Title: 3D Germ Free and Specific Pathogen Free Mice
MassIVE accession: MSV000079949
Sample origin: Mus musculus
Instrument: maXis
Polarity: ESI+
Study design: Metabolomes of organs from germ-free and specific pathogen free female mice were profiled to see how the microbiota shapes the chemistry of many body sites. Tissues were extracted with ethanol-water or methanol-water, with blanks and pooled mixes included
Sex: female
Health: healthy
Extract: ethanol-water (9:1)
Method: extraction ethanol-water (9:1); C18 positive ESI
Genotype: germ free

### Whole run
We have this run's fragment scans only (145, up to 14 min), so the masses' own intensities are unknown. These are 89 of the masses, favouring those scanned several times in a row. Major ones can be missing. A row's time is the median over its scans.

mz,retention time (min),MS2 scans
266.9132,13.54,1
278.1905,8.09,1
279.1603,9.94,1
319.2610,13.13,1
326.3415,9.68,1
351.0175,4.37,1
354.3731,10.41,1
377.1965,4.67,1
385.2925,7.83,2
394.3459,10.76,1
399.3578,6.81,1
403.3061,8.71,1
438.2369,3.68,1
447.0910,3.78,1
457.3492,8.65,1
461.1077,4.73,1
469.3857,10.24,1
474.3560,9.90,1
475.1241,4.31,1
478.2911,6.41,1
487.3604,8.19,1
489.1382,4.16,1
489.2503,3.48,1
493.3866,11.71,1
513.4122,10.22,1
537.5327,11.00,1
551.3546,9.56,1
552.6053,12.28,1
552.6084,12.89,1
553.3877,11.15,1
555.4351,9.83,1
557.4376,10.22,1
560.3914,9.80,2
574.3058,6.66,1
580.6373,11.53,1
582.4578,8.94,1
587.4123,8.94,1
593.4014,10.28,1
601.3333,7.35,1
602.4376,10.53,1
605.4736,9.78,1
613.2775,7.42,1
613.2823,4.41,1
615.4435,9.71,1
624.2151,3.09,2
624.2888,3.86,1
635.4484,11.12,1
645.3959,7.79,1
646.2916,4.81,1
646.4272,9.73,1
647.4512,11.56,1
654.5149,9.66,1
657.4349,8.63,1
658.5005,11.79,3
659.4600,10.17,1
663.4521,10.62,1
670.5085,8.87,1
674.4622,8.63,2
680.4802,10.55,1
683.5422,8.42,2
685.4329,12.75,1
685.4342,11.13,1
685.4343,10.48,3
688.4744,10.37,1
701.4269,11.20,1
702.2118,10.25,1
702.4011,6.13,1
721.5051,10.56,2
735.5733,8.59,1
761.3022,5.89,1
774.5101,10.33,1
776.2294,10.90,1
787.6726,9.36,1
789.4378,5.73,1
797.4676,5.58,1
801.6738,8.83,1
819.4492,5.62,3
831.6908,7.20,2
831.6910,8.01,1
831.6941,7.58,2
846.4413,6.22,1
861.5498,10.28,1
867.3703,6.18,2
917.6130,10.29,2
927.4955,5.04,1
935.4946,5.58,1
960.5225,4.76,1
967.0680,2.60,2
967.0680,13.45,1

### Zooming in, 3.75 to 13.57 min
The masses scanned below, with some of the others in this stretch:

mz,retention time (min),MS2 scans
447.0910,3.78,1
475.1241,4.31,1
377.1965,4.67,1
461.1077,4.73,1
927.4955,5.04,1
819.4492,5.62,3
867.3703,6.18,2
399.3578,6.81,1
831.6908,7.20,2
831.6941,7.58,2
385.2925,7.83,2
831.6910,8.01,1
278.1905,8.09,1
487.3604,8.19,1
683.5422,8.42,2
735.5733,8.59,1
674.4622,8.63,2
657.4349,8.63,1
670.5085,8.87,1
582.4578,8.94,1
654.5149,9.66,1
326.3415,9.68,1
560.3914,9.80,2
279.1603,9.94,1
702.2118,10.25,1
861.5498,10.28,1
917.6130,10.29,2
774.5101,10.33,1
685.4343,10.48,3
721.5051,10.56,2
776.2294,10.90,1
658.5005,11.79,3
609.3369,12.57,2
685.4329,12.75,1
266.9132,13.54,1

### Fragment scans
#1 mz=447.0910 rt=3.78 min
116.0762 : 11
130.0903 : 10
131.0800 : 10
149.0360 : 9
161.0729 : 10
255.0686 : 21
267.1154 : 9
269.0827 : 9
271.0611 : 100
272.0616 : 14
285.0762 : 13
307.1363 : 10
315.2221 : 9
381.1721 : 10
Mass differences fit C6H8O6 to 271.0611.

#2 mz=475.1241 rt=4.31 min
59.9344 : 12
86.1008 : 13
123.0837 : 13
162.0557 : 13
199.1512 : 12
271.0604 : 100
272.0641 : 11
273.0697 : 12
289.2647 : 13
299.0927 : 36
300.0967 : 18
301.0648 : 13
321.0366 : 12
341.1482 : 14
Mass differences fit C6H8O6 to 299.0927.

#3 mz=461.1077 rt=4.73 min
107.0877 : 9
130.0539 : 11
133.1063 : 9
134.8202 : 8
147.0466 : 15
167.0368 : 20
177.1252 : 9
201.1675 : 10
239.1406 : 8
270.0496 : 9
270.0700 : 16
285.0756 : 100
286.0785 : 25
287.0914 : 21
Likely formula C22H20O11 ([M+H]+, ion C22H21O11+). Likely class: Flavonoids.
Peak formulas, by exact mass: 285.0756 C16H13O5+ loss of C6H8O6 | 287.0914 C16H15O5+ loss of C6H6O6

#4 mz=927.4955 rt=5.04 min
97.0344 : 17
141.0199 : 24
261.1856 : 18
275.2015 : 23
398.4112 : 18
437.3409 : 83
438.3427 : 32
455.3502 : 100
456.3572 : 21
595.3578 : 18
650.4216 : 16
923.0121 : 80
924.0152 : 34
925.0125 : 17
Composition C47H75O18+; not identified further. Some main peaks are unassigned, so the spectrum may be mixed.

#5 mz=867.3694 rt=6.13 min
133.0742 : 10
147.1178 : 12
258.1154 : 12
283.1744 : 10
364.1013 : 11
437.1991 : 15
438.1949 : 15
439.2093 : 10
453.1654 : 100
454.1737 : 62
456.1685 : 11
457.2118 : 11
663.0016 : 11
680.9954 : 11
Small ions: 147.1178 C11H15+.

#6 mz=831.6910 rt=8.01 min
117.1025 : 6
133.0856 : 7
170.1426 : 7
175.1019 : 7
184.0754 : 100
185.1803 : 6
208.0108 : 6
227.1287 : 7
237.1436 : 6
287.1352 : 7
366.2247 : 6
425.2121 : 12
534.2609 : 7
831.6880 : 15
Tentative composition C47H96N2O7P+.
Peak formulas, by exact mass: 117.1025 C5H13N2O+ | 184.0754 C12H10NO+ | 227.1287 C12H19O4+ | 287.1352 C9H24N2O6P+ | 831.6880 C47H96N2O7P+ (precursor)

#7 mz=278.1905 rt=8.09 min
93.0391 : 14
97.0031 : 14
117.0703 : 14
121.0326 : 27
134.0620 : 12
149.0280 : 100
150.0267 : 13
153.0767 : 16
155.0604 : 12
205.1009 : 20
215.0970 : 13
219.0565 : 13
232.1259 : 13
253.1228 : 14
Small ions: 117.0703 C9H9+.

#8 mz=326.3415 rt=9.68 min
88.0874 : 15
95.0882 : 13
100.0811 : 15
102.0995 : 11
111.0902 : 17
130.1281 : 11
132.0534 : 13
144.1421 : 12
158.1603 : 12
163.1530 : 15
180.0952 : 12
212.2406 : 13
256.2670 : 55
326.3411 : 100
Tentative composition C21H44NO+. This scan alone may not settle the call. Some main peaks are unassigned, so the spectrum may be mixed.

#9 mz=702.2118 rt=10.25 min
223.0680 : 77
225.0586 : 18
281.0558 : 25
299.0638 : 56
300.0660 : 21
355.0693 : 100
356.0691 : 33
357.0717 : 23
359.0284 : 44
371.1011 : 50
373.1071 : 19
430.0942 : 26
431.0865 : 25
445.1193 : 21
Likely siloxane background ion. This scan alone may not settle the call.

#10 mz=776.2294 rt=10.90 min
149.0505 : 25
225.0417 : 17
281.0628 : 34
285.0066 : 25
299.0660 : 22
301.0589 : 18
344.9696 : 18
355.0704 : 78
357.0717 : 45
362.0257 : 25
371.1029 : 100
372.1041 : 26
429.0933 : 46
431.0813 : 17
Likely siloxane background ion. This scan alone may not settle the call.

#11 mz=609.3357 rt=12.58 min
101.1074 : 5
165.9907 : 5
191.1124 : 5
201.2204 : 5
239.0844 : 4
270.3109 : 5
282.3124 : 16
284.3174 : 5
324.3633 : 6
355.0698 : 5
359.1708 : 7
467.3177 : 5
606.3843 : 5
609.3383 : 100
Small ions: 101.1074 C5H13N2+.

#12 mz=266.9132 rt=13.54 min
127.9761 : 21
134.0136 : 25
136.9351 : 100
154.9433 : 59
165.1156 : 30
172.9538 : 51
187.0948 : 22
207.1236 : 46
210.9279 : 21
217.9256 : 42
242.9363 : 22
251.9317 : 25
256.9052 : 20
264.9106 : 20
Likely inorganic or metal-containing ion.

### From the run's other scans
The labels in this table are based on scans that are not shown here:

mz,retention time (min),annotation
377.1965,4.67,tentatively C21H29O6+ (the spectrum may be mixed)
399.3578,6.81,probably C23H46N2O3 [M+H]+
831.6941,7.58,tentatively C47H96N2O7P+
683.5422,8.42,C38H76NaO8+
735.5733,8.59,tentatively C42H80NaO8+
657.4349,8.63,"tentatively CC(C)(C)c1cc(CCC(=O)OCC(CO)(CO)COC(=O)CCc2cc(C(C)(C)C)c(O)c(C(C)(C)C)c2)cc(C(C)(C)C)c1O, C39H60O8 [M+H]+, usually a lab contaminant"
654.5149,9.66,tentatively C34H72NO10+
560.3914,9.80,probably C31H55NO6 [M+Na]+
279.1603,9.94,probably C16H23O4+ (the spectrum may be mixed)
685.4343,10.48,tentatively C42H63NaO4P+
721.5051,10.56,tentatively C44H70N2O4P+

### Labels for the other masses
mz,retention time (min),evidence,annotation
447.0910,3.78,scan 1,unassigned
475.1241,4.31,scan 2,unassigned
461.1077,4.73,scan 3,probably C22H20O11 [M+H]+
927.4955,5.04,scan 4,probably C47H75O18+ (the spectrum may be mixed)
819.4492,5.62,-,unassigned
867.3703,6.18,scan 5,unassigned
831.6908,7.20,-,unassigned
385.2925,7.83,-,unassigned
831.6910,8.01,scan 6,tentatively C47H96N2O7P+
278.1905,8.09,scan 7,unassigned
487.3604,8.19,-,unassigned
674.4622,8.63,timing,"probably [M+NH4]+ of the molecule that gives 657.4349 (C39H60O8), usually a lab contaminant"
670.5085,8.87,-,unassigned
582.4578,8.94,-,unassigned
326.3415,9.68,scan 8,tentatively C21H44NO+ (the spectrum may be mixed)
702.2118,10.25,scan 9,probably a siloxane background ion
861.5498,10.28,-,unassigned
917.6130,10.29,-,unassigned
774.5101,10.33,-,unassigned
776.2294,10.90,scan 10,probably a siloxane background ion
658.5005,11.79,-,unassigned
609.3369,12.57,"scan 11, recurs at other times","unassigned (perhaps background, or a peak's tail)"
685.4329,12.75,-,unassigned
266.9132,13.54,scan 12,probably an inorganic or metal-containing ion

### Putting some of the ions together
- At 8.63 min, 2 masses probably come from one molecule, tentatively CC(C)(C)c1cc(CCC(=O)OCC(CO)(CO)COC(=O)CCc2cc(C(C)(C)C)c(O)c(C(C)(C)C)c2)cc(C(C)(C)C)c1O (C39H60O8), usually a lab contaminant: 657.4349 [M+H]+ and 674.4622 [M+NH4]+.